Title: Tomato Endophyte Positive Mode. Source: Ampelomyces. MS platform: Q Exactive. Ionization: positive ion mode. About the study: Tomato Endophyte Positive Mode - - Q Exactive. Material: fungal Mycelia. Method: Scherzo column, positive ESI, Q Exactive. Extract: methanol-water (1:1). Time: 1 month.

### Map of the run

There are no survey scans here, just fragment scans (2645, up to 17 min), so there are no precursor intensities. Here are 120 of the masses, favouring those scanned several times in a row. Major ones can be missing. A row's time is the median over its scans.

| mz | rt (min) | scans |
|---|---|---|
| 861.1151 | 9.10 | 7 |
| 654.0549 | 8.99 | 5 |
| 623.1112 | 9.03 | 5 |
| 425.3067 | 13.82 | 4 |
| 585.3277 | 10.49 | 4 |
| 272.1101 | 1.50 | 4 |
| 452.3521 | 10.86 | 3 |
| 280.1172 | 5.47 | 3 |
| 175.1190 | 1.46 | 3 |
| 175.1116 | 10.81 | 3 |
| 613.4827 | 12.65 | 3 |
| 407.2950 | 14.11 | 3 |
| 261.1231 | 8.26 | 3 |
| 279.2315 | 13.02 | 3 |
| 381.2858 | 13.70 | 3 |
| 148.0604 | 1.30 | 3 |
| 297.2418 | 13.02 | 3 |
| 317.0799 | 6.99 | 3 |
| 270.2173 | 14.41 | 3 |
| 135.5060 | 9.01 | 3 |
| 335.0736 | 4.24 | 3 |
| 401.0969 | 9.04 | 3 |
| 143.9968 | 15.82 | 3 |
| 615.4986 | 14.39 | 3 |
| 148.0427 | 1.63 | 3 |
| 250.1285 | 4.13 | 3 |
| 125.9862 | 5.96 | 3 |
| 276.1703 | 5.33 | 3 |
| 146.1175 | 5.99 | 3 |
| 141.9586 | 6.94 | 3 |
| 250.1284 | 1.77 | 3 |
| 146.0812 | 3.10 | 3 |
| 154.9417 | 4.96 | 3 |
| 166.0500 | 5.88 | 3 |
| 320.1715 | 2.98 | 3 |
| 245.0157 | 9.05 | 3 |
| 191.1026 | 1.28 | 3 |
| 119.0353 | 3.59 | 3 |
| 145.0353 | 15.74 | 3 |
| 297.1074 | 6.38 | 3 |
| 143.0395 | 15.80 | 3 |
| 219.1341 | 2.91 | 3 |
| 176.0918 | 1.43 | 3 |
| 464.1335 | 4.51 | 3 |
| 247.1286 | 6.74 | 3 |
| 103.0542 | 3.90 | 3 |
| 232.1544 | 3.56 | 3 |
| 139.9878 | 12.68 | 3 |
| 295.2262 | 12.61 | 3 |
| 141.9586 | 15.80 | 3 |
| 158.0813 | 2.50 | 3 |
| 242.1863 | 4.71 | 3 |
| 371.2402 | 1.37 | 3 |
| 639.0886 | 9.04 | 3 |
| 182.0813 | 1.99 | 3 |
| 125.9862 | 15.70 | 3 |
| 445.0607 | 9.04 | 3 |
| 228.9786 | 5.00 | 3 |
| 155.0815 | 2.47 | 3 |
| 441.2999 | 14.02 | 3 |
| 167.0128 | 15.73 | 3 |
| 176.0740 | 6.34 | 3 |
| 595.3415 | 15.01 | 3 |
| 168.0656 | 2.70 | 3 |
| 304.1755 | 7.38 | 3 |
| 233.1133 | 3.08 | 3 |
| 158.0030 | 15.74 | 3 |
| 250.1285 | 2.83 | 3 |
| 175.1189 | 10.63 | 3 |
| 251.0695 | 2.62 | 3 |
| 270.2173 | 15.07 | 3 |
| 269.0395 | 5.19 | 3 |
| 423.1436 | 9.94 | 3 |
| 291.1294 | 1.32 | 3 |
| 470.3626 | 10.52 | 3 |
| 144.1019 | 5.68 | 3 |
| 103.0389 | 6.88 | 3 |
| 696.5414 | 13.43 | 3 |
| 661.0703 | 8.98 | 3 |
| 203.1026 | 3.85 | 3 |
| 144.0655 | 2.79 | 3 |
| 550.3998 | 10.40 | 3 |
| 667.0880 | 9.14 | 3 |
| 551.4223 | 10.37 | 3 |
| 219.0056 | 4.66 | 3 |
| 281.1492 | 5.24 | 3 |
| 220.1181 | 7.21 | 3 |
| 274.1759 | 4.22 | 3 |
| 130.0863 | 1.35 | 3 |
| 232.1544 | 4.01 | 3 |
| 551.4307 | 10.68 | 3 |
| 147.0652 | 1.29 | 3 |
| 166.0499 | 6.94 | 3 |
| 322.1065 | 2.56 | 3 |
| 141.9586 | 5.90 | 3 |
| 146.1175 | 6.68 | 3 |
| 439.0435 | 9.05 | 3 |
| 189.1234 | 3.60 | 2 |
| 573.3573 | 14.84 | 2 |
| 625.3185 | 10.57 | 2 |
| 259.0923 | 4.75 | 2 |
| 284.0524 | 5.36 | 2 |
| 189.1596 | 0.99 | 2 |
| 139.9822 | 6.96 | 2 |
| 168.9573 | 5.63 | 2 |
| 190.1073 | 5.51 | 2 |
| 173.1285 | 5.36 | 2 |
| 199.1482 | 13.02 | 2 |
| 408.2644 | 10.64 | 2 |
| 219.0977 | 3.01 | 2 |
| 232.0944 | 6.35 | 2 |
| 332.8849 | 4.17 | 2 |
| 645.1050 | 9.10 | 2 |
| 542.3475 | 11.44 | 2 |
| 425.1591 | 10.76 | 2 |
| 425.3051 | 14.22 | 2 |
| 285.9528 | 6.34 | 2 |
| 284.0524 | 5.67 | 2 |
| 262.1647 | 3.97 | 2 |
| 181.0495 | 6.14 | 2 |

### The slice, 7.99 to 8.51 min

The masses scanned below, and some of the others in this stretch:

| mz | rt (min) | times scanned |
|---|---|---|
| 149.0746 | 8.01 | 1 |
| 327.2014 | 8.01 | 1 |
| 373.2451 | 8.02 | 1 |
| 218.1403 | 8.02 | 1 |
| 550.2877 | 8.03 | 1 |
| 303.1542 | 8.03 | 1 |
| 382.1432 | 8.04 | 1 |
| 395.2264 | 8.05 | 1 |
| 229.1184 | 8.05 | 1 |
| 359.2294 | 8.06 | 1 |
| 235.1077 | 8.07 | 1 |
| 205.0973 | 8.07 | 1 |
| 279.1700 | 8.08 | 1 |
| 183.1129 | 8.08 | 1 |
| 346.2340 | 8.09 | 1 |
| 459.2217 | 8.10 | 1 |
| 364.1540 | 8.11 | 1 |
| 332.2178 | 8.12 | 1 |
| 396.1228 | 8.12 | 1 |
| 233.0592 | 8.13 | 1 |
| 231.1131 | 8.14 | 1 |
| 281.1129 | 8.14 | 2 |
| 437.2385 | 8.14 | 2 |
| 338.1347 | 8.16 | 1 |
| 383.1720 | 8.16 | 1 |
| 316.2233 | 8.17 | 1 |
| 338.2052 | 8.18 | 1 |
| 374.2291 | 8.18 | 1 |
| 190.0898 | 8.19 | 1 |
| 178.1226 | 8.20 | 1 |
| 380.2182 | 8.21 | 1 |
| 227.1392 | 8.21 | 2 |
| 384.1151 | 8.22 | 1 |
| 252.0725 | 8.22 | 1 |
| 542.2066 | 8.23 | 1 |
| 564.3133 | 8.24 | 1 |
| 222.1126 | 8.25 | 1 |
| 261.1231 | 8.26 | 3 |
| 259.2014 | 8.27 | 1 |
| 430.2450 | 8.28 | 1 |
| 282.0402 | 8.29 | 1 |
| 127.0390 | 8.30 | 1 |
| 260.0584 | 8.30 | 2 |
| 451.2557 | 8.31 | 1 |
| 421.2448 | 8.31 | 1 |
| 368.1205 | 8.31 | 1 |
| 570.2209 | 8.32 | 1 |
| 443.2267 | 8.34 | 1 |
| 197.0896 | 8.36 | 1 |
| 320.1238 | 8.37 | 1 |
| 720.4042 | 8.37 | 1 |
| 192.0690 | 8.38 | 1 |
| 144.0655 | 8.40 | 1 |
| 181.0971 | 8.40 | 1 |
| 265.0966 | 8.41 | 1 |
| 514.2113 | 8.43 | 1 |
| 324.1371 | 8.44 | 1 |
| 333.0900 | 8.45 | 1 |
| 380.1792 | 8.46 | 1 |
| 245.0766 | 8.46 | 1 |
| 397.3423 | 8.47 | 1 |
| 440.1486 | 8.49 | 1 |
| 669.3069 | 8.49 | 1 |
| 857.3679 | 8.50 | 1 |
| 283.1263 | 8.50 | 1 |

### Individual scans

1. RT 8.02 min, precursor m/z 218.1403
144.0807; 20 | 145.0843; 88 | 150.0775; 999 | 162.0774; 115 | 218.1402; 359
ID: C11H16N5+; most likely C11H15N5 as [M+H]+. No structure assigned.
Fragment ions: 218.1402 C11H16N5+ (precursor); 162.0774 C7H8N5+; 150.0775 C6H8N5+
Structure candidates for C11H15N5 [M+H]+, most likely first: 9-methyl-N-(3-methylbut-2-enyl)purin-6-amine, CC(C)=CCNc1ncnc2c1ncn2C: 50%; CC(C)=CCNc1ncnc2c1cnn2C: 7%; 7-methyl-N-(3-methylbut-2-enyl)purin-6-amine, CC(C)=CCNc1ncnc2ncn(C)c12: 7%; none of these: 36%

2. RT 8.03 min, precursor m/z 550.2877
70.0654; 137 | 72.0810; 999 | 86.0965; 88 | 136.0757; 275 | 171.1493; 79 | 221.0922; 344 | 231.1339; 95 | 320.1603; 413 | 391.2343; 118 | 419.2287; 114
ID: C26H40N5O8+; most likely C26H39N5O8 as [M+H]+. No structure assigned.
Fragment ions: 419.2287 C21H31N4O5+; 320.1603 C16H22N3O4+; 231.1339 C10H19N2O4+; 221.0922 C11H13N2O3+; 171.1493 C9H19N2O+; 136.0757 C8H10NO+; 86.0965 C5H12N+; 72.0810 C4H10N+; 70.0654 C4H8N+

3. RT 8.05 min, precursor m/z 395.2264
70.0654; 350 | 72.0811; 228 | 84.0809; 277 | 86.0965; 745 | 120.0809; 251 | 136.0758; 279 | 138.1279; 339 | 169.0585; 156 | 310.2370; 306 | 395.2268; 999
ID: [M+Na]+ of C17H32N4O5; a weak lead is Ile-Ile-Gln, CCC(C)C(N)C(=O)NC(C(=O)NC(CCC(N)=O)C(=O)O)C(C)CC or something close to it. This ion alone may not settle the call.
Fragment ions: 395.2268 C17H32N4NaO5+ (precursor); 310.2370 C16H30N4O2+•; 169.0585 C5H10N2NaO3+; 138.1279 C9H16N+; 136.0758 C8H10NO+; 120.0809 C8H10N+; 86.0965 C5H12N+; 84.0809 C5H10N+; 72.0811 C4H10N+; 70.0654 C4H8N+

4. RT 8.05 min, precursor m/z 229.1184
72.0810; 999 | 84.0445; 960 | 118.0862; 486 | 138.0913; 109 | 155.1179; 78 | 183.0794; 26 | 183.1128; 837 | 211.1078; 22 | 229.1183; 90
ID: The ion is C10H17N2O4+.
Fragment ions: 229.1183 C10H17N2O4+ (precursor); 183.1128 C9H15N2O2+; 155.1179 C8H15N2O+; 138.0913 C8H12NO+; 118.0862 C5H12NO2+; 84.0445 C4H6NO+; 72.0810 C4H10N+
Structure candidates for C10H16N2O4 [M+H]+, most likely first: Pyroglutamylvaline, CC(C)C(NC(=O)C1CCC(=O)N1)C(=O)O: 29%; 3-(3,6-dioxo-5-propan-2-ylpiperazin-2-yl)propanoic acid, CC(C)C1NC(=O)C(CCC(=O)O)NC1=O: 7%; none of these: 64%

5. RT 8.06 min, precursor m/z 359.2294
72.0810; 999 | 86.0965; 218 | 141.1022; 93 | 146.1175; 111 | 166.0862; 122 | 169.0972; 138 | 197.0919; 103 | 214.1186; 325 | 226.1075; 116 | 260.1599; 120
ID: C16H31N4O5+; most likely C16H30N4O5 as [M+H]+. No structure assigned.
Fragment ions: 260.1599 C11H22N3O4+; 226.1075 C11H16NO4+; 214.1186 C9H16N3O3+; 197.0919 C9H13N2O3+; 169.0972 C8H13N2O2+; 166.0862 C9H12NO2+; 146.1175 C7H16NO2+; 141.1022 C7H13N2O+; 86.0965 C5H12N+; 72.0810 C4H10N+
Structure candidates for C16H30N4O5 [M+H]+, most likely first: COC(=O)C(CC(C)C)NC(=O)C(CC(N)=O)NC(=O)C(N)C(C)C (in silico): 6%; CCC(C)C(NC(=O)C(CC(N)=O)NC(=O)C(N)C(C)C)C(=O)OC (in silico): 5%; none of these: 89%

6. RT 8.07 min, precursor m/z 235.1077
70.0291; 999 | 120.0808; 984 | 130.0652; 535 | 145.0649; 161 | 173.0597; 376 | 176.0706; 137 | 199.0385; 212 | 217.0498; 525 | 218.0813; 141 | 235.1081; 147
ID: The ion is C12H15N2O3+. Likely class: Carboxylic acids and derivatives.
Fragment ions: 235.1081 C12H15N2O3+ (precursor); 218.0813 C12H12NO3+; 176.0706 C10H10NO2+; 173.0597 C11H9O2+; 145.0649 C10H9O+; 130.0652 C9H8N+; 120.0808 C8H10N+; 70.0291 C3H4NO+

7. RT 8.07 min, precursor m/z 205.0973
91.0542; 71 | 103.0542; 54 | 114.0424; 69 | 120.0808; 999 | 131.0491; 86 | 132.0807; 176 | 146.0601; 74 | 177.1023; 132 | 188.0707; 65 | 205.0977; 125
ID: [M+H]+ of C11H12N2O2; a weak lead is O=C1CNC(=O)C(Cc2ccccc2)N1 or something close to it.
Fragment ions: 205.0977 C11H13N2O2+ (precursor); 188.0707 C11H10NO2+; 177.1023 C10H13N2O+; 146.0601 C9H8NO+; 132.0807 C9H10N+; 131.0491 C9H7O+; 120.0808 C8H10N+; 103.0542 C8H7+; 91.0542 C7H7+

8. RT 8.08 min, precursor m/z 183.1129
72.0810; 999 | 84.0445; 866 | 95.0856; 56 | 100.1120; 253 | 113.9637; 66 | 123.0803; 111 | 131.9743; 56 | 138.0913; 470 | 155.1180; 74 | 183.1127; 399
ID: The ion is C9H15N2O2+. May be an in-source fragment.
Fragment ions: 183.1127 C9H15N2O2+ (precursor); 155.1180 C8H15N2O+; 138.0913 C8H12NO+; 123.0803 C8H11O+; 100.1120 C6H14N+; 95.0856 C7H11+; 84.0445 C4H6NO+; 72.0810 C4H10N+

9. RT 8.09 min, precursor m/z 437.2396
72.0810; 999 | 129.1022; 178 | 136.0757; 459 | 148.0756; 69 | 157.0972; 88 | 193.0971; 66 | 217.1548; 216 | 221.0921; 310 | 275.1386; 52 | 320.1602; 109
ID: C21H33N4O6+; most likely C21H32N4O6 as [M+H]+. No structure assigned.
Fragment ions: 320.1602 C16H22N3O4+; 275.1386 C15H19N2O3+; 221.0921 C11H13N2O3+; 217.1548 C10H21N2O3+; 193.0971 C10H13N2O2+; 157.0972 C7H13N2O2+; 148.0756 C9H10NO+; 136.0757 C8H10NO+; 129.1022 C6H13N2O+; 72.0810 C4H10N+
Structure candidates for C21H32N4O6 [M+H]+, most likely first: CC(C)C(NC(=O)C(NC(=O)CNC(=O)C(N)Cc1ccc(O)cc1)C(C)C)C(=O)O (in silico): 12%; none of these: 88%

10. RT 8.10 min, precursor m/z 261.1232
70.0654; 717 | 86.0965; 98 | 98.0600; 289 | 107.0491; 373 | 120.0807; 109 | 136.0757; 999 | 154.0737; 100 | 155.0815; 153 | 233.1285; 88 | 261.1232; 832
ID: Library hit: cyclo(tyrosyl-prolyl); C14H16N2O3; [M+H]+; O=C1C(Cc2ccc(O)cc2)N=C(O)C2CCCN12.
Fragment ions: 261.1232 C14H17N2O3+ (precursor); 233.1285 C13H17N2O2+; 155.0815 C7H11N2O2+ (piece *C1N=C(O)C2CCCN2C1=O); 154.0737 C7H10N2O2+•; 136.0757 C8H10NO+ tyrosine immonium; 107.0491 C7H7O+ hydroxybenzyl; 98.0600 C5H8NO+; 70.0654 C4H8N+ pyrrolinium (proline/pyrrolidine immonium)

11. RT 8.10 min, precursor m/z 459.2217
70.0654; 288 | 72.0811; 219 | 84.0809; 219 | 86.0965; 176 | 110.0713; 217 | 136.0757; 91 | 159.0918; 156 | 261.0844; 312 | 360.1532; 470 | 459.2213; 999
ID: Appears at about the same time as scan 9, and the two masses fit one molecule, C21H32N4O6, as [M+H]+ there and [M+Na]+ here. So this ion is probably C21H32N4NaO6+.
Fragment ions: 459.2213 C21H32N4NaO6+ (precursor); 360.1532 C16H23N3NaO5+; 261.0844 C11H14N2NaO4+; 159.0918 C10H11N2+; 136.0757 C8H10NO+; 110.0713 C5H8N3+; 86.0965 C5H12N+; 84.0809 C5H10N+; 72.0811 C4H10N+; 70.0654 C4H8N+

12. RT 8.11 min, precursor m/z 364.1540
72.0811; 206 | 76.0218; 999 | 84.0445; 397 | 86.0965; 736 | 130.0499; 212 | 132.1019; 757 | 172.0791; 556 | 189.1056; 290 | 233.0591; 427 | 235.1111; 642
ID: C14H26N3O6S+; most likely C14H25N3O6S as [M+H]+. No structure assigned.
Fragment ions: 235.1111 C9H19N2O3S+; 233.0591 C8H13N2O4S+; 189.1056 C8H17N2OS+; 172.0791 C8H14NOS+; 132.1019 C6H14NO2+; 130.0499 C5H8NO3+; 86.0965 C5H12N+; 84.0445 C4H6NO+; 76.0218 C2H6NS+; 72.0811 C4H10N+
Structure candidates for C14H25N3O6S [M+H]+, most likely first: CC(C)CC(NC(=O)C(CS)NC(=O)CCC(N)C(=O)O)C(=O)O (in silico): 20%; CCC(C)C(NC(=O)C(CS)NC(=O)CCC(N)C(=O)O)C(=O)O (in silico): 3%; none of these: 77%

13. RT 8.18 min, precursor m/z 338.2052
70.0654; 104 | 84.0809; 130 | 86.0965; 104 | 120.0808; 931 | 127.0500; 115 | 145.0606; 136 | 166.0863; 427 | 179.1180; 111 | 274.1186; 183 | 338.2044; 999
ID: Tentative composition C15H29N3NaO4+. This ion alone may not settle the call.
Fragment ions: 338.2044 C15H29N3NaO4+ (precursor); 179.1180 C10H15N2O+; 166.0863 C9H12NO2+; 145.0606 C5H9N2O3+; 127.0500 C5H7N2O2+; 120.0808 C8H10N+; 86.0965 C5H12N+; 84.0809 C5H10N+; 70.0654 C4H8N+

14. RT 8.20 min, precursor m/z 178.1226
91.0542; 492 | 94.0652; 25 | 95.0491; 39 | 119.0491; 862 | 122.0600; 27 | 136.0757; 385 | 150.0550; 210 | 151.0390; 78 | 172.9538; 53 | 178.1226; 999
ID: The ion is C11H16NO+.
Fragment ions: 178.1226 C11H16NO+ (precursor); 136.0757 C8H10NO+; 119.0491 C8H7O+; 95.0491 C6H7O+; 91.0542 C7H7+

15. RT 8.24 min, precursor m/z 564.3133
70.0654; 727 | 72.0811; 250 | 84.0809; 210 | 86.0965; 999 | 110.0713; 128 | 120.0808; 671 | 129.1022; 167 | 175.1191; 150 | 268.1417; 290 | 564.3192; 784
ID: Candidate ion formulas, none certain: C25H46N3O11+, score 0.73. If right, neutral C25H45N3O11, [M+H]+. Assuming C25H46N3O11+: peaks explained: 129.1022 C6H13N2O+, 120.0808 C8H10N+, 110.0713 C5H8N3+, 86.0965 C5H12N+, 84.0809 C5H10N+, 72.0811 C4H10N+, 70.0654 C4H8N+.

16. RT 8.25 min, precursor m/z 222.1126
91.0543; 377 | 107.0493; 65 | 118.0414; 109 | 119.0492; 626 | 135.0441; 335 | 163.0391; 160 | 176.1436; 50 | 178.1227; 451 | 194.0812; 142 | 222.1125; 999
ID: The ion is C12H16NO3+.
Fragment ions: 222.1125 C12H16NO3+ (precursor); 194.0812 C10H12NO3+; 178.1227 C11H16NO+; 163.0391 C9H7O3+; 135.0441 C8H7O2+; 119.0492 C8H7O+; 118.0414 C8H6O+•; 107.0493 C7H7O+; 91.0543 C7H7+

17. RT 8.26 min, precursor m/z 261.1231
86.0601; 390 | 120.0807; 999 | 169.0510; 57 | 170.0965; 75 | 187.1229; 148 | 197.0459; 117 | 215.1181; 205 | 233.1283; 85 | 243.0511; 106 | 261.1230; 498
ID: Formula C14H16N2O3, ion [M+H]+. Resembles cyclo(-L-Phe-D-6-Hyp) (O=C1C(Cc2ccccc2)NC(=O)C2(O)CCCN12) but not peak for peak; possibly an isomer.
Fragment ions: 261.1230 C14H17N2O3+ (precursor); 215.1181 C13H15N2O+; 187.1229 C12H15N2+; 170.0965 C12H12N+; 120.0807 C8H10N+; 86.0601 C4H8NO+

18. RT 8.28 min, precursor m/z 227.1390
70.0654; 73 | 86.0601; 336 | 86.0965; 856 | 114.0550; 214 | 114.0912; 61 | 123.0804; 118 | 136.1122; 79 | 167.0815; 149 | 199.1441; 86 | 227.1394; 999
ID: C11H19N2O3+; most likely C11H18N2O3 as [M+H]+. No structure assigned.
Fragment ions: 227.1394 C11H19N2O3+ (precursor); 199.1441 C10H19N2O2+; 167.0815 C8H11N2O2+; 136.1122 C9H14N+; 123.0804 C8H11O+; 114.0912 C6H12NO+; 114.0550 C5H8NO2+; 86.0965 C5H12N+; 86.0601 C4H8NO+; 70.0654 C4H8N+
Structure candidates for C11H18N2O3 [M+H]+, most likely first: CC(C)CC1NC(=O)C2C(O)CCN2C1=O: 26%; cyclo(L-Leu-L-4-Hyp), CC(C)CC1NC(=O)C2CC(O)CN2C1=O: 15%; CCC(C)C1NC(=O)C2CC(O)CN2C1=O: 6%; CCC(C)C1NC(=O)C2C(O)CCN2C1=O: 5%; CC(C)CC1N=C(O)C2CCC(O)N2C1=O: 5%; none of these: 43%

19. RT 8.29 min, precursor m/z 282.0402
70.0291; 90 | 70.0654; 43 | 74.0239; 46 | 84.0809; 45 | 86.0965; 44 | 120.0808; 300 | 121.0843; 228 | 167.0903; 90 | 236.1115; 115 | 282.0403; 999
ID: Tentative composition C10H13NNaO5S+. This ion alone may not settle the call.
Fragment ions: 282.0403 C10H13NNaO5S+ (precursor); 120.0808 C8H10N+; 84.0809 C5H10N+; 74.0239 C2H4NO2+; 70.0654 C4H8N+; 70.0291 C3H4NO+

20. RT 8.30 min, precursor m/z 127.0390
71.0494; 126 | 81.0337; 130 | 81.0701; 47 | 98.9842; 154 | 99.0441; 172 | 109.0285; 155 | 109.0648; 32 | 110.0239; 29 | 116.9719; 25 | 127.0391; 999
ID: The ion is C6H7O3+.
Fragment ions: 127.0391 C6H7O3+ (precursor); 109.0285 C6H5O2+; 99.0441 C5H7O2+; 81.0337 C5H5O+; 71.0494 C4H7O+

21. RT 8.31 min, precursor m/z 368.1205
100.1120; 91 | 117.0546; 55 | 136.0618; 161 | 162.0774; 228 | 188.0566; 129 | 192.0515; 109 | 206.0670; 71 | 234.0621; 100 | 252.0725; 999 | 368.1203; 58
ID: C14H18N5O7+; most likely C14H17N5O7 as [M+H]+. No structure assigned. Likely class: Purine nucleosides.
Fragment ions: 368.1203 C14H18N5O7+ (precursor); 252.0725 C9H10N5O4+; 234.0621 C9H8N5O3+; 206.0670 C8H8N5O2+; 192.0515 C7H6N5O2+; 188.0566 C8H6N5O+; 162.0774 C7H8N5+; 136.0618 C5H6N5+; 117.0546 C5H9O3+; 100.1120 C6H14N+
Structure candidates for C14H17N5O7 [M+H]+, most likely first: O=C(O)CC(Nc1ncnc2c1ncn2C1CC(O)C(CO)O1)C(=O)O (in silico): 21%; none of these: 79%

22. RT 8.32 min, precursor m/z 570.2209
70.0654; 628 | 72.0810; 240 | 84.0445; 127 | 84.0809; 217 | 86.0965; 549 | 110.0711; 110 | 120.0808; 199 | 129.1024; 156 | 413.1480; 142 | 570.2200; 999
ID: Low-mass fragments fit 129.1024 C6H13N2O+, 120.0808 C8H10N+, 110.0711 C5H8N3+, 86.0965 C5H12N+, 84.0809 C5H10N+, 84.0445 C4H6NO+, 72.0810 C4H10N+, 70.0654 C4H8N+. Often a marker: 120.0808 (phenylalanine immonium), 110.0711 (histidine immonium), 86.0965 (leucine or isoleucine immonium); isomers are possible.

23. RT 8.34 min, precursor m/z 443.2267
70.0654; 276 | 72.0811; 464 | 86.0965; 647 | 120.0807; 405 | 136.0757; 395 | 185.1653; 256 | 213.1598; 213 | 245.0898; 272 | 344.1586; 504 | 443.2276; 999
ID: C21H32N4NaO5+; most likely C21H32N4O5 as [M+Na]+. No structure assigned. This ion alone may not settle the call.
Fragment ions: 443.2276 C21H32N4NaO5+ (precursor); 344.1586 C16H23N3NaO4+; 245.0898 C11H14N2NaO3+; 213.1598 C11H21N2O2+; 185.1653 C10H21N2O+; 136.0757 C8H10NO+; 120.0807 C8H10N+; 86.0965 C5H12N+; 72.0811 C4H10N+; 70.0654 C4H8N+

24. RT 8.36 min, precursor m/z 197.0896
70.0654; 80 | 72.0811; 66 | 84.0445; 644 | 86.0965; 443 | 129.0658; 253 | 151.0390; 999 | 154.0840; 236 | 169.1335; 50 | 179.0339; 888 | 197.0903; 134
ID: The ion is C7H14N2NaO3+. This ion alone may not settle the call.

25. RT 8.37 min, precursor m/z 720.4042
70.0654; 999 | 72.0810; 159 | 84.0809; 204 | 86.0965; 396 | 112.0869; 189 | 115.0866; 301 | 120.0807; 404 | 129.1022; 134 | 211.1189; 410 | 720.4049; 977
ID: Low-mass fragments fit 129.1022 C6H13N2O+, 120.0807 C8H10N+, 115.0866 C5H11N2O+, 112.0869 C5H10N3+, 86.0965 C5H12N+, 84.0809 C5H10N+, 72.0810 C4H10N+, 70.0654 C4H8N+. Often a marker: 120.0807 (phenylalanine immonium), 86.0965 (leucine or isoleucine immonium), 84.0809 (lysine or pipecolate immonium); isomers are possible.

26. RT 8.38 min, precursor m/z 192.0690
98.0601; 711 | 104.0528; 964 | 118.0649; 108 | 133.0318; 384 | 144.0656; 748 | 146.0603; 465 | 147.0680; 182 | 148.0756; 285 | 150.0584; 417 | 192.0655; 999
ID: [M+H]+ of C7H13NO3S. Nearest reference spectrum N-acetyl-dl-methionine, CSCCC(NC(C)=O)C(=O)O; the fit is partial, so an isomer is as likely. The spectrum does not separate it from CCCC(=O)NC(CS)C(=O)O.
Fragment ions: 150.0584 C5H12NO2S+; 144.0656 C6H10NO3+; 133.0318 C5H9O2S+; 104.0528 C4H10NS+; 98.0601 C5H8NO+

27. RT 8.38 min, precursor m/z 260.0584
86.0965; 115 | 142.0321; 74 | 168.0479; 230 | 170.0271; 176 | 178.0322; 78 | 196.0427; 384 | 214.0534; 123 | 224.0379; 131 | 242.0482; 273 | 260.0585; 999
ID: The ion is C10H14NO5S+.
Fragment ions: 260.0585 C10H14NO5S+ (precursor); 242.0482 C10H12NO4S+; 224.0379 C10H10NO3S+; 214.0534 C9H12NO3S+; 196.0427 C9H10NO2S+; 178.0322 C9H8NOS+; 170.0271 C7H8NO2S+; 168.0479 C8H10NOS+; 142.0321 C6H8NOS+

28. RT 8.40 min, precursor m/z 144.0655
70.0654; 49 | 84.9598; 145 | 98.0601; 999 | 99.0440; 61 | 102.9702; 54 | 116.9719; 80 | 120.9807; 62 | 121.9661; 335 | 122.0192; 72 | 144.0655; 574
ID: The ion is C6H10NO3+. May be an in-source fragment.
Fragment ions: 144.0655 C6H10NO3+ (precursor); 99.0440 C5H7O2+; 98.0601 C5H8NO+; 70.0654 C4H8N+

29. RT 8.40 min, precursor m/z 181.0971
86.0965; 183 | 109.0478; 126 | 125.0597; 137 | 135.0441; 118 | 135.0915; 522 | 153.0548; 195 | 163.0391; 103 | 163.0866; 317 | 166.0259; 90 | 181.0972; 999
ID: The ion is C9H13N2O2+.
Fragment ions: 181.0972 C9H13N2O2+ (precursor); 163.0866 C9H11N2O+; 135.0915 C8H11N2+; 135.0441 C8H7O2+; 125.0597 C7H9O2+

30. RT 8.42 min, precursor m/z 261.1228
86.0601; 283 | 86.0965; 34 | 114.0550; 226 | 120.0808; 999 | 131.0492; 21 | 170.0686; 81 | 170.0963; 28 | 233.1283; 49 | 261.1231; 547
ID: C14H16N2O3, [M+H]+: cyclo(Phe-4-Hyp) or an isomer (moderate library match). O=C1NC(Cc2ccccc2)C(=O)N2CC(O)CC12 The isomer cyclo(-L-Phe-D-6-Hyp) (O=C1C(Cc2ccccc2)NC(=O)C2(O)CCCN12) fits about as well.
Fragment ions: 261.1231 C14H17N2O3+ (precursor); 233.1283 C13H17N2O2+; 131.0492 C9H7O+; 120.0808 C8H10N+; 114.0550 C5H8NO2+

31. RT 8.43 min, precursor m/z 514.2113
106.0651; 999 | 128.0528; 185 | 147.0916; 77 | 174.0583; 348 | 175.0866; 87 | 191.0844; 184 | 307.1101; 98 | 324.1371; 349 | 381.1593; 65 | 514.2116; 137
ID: C25H32N5O5S+; most likely C25H31N5O5S as [M+H]+. No structure assigned.
Fragment ions: 514.2116 C25H32N5O5S+ (precursor); 381.1593 C17H25N4O4S+; 191.0844 C7H15N2O2S+; 175.0866 C10H11N2O+; 174.0583 C7H12NO2S+; 147.0916 C9H11N2+; 128.0528 C6H10NS+; 106.0651 C7H8N+
Structure candidates for C25H31N5O5S [M+H]+, most likely first: CC1(C)SC(CNC(=O)C(NC(=O)CNC(=O)C(N)c2ccccc2)c2ccccc2)NC1C(=O)O (in silico): 11%; none of these: 89%

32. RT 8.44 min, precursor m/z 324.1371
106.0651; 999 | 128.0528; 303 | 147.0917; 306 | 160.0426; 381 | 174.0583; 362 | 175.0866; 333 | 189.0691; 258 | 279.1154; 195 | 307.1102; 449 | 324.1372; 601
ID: The ion is C15H22N3O3S+.
Fragment ions: 324.1372 C15H22N3O3S+ (precursor); 307.1102 C15H19N2O3S+; 279.1154 C14H19N2O2S+; 189.0691 C7H13N2O2S+; 175.0866 C10H11N2O+; 174.0583 C7H12NO2S+; 160.0426 C6H10NO2S+; 147.0917 C9H11N2+; 128.0528 C6H10NS+; 106.0651 C7H8N+

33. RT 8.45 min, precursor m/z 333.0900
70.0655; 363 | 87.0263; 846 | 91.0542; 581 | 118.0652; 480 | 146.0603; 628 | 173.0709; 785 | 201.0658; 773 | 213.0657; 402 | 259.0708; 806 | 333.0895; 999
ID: Tentative composition C16H17N2O4S+.
Fragment ions: 333.0895 C16H17N2O4S+ (precursor); 259.0708 C13H11N2O4+; 213.0657 C12H9N2O2+; 201.0658 C11H9N2O2+; 173.0709 C10H9N2O+; 146.0603 C9H8NO+; 118.0652 C8H8N+; 91.0542 C7H7+; 87.0263 C4H7S+; 70.0655 C4H8N+

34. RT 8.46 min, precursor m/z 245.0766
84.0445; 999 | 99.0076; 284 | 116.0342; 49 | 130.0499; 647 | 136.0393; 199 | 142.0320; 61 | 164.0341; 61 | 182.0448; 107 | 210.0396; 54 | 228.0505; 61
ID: C9H13N2O6+; most likely C9H12N2O6 as [M+H]+. No structure assigned.
Fragment ions: 228.0505 C9H10NO6+; 210.0396 C9H8NO5+; 182.0448 C8H8NO4+; 164.0341 C8H6NO3+; 136.0393 C7H6NO2+; 130.0499 C5H8NO3+; 116.0342 C4H6NO3+; 99.0076 C4H3O3+; 84.0445 C4H6NO+
Structure candidates for C9H12N2O6 [M+H]+, most likely first: NC(=O)CCC(NC(=O)C=CC(=O)O)C(=O)O (in silico): 17%; none of these: 83%

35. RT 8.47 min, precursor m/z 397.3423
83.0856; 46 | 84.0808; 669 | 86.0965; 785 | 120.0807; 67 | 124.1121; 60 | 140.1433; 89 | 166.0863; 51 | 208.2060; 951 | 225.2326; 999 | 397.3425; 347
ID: C23H45N2O3+; most likely C23H44N2O3 as [M+H]+. No structure assigned.
Fragment ions: 397.3425 C23H45N2O3+ (precursor); 225.2326 C14H29N2+; 208.2060 C14H26N+; 166.0863 C9H12NO2+; 140.1433 C9H18N+; 124.1121 C8H14N+; 120.0807 C8H10N+; 86.0965 C5H12N+; 84.0808 C5H10N+; 83.0856 C6H11+

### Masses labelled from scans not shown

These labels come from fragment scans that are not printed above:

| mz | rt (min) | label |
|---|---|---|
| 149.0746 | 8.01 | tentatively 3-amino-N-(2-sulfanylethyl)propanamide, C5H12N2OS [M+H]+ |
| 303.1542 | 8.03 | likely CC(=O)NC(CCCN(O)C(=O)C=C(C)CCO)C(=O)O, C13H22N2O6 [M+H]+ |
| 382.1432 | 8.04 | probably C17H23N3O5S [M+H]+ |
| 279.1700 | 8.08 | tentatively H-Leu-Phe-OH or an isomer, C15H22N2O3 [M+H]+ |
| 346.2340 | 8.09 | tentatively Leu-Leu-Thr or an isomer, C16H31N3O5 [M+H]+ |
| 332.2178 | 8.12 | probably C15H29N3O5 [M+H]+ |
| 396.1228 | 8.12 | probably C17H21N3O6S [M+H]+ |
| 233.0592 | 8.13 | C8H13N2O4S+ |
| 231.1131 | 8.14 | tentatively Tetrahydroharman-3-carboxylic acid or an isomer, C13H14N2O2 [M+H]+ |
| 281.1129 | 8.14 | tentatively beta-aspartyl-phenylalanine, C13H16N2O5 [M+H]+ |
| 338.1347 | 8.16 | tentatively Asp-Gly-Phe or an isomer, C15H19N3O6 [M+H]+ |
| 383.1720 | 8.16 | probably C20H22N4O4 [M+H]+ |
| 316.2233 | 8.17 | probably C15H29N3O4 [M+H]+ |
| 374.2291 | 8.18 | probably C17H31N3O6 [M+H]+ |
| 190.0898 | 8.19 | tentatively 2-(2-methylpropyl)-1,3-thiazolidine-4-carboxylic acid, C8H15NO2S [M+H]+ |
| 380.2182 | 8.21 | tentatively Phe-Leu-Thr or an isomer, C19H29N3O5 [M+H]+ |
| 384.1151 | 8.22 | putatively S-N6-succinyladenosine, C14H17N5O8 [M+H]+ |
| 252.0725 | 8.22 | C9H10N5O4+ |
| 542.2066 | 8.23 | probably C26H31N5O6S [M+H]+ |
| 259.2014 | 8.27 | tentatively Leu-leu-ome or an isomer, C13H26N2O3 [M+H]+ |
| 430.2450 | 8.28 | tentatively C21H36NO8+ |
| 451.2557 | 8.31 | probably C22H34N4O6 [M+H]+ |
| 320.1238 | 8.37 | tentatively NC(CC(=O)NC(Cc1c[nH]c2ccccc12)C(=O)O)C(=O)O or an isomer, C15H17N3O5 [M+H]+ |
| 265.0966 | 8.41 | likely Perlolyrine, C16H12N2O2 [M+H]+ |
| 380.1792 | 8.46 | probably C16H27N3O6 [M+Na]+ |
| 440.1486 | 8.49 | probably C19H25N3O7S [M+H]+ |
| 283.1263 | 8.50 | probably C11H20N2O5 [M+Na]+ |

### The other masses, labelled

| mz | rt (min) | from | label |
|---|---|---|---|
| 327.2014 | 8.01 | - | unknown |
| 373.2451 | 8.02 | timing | probably [M+H]+ of the molecule that gives 395.2264 (tentatively Ile-Ile-Gln or an isomer) |
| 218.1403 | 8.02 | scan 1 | probably C11H15N5 [M+H]+ |
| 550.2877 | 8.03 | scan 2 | probably C26H39N5O8 [M+H]+ |
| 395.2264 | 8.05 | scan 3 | tentatively Ile-Ile-Gln or an isomer, C17H32N4O5 [M+Na]+ |
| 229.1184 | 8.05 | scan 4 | C10H17N2O4+ |
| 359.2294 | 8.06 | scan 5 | probably C16H30N4O5 [M+H]+ |
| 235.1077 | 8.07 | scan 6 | C12H15N2O3+ |
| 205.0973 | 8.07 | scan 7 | tentatively O=C1CNC(=O)C(Cc2ccccc2)N1 or an isomer, C11H12N2O2 [M+H]+ |
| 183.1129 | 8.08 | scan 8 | C9H15N2O2+ |
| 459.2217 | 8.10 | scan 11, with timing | probably [M+Na]+ of the molecule that gives 437.2385 (C21H32N4O6) |
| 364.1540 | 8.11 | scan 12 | probably C14H25N3O6S [M+H]+ |
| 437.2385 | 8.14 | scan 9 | probably C21H32N4O6 [M+H]+ |
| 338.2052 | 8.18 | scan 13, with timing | probably [M+Na]+ of the molecule that gives 316.2233 (C15H29N3O4) |
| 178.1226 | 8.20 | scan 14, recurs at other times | C11H16NO+ (perhaps background, or a peak's tail) |
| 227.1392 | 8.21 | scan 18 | probably C11H18N2O3 [M+H]+ |
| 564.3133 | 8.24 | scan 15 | unknown |
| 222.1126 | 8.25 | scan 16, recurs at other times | C12H16NO3+ (perhaps background, or a peak's tail) |
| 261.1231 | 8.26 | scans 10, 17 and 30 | putatively cyclo(tyrosyl-prolyl), C14H16N2O3 [M+H]+ |
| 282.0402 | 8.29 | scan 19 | tentatively C10H13NNaO5S+ |
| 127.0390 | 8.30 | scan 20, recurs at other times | C6H7O3+ (perhaps background, or a peak's tail) |
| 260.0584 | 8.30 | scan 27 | C10H14NO5S+ |
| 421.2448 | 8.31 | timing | probably [M+H]+ of the molecule that gives 443.2267 (C21H32N4O5) |
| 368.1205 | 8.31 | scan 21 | probably C14H17N5O7 [M+H]+ |
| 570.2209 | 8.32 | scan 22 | unknown |
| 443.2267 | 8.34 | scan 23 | probably C21H32N4O5 [M+Na]+ |
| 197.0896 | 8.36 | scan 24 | probably C7H14N2NaO3+ |
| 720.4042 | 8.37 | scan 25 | unknown |
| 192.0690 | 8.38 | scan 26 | tentatively N-acetyl-dl-methionine or an isomer, C7H13NO3S [M+H]+ |
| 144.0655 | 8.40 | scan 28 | C6H10NO3+ |
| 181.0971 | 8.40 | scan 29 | C9H13N2O2+ |
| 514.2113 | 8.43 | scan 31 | probably C25H31N5O5S [M+H]+ |
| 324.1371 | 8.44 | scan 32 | C15H22N3O3S+ |
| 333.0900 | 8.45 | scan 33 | tentatively C16H17N2O4S+ |
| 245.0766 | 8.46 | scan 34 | probably C9H12N2O6 [M+H]+ |
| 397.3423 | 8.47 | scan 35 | probably C23H44N2O3 [M+H]+ |
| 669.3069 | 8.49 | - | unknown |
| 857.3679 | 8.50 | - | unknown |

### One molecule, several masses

- At 8.05 min, 2 masses probably come from one molecule, tentatively Ile-Ile-Gln or an isomer (C17H32N4O5): 395.2264 [M+Na]+ and 373.2451 [M+H]+.
- At 8.14 min, 2 masses probably come from one molecule, C21H32N4O6: 437.2385 [M+H]+ and 459.2217 [M+Na]+.
- At 8.17 min, 2 masses probably come from one molecule, C15H29N3O4: 316.2233 [M+H]+ and 338.2052 [M+Na]+.
- At 8.34 min, 2 masses probably come from one molecule, C21H32N4O5: 443.2267 [M+Na]+ and 421.2448 [M+H]+.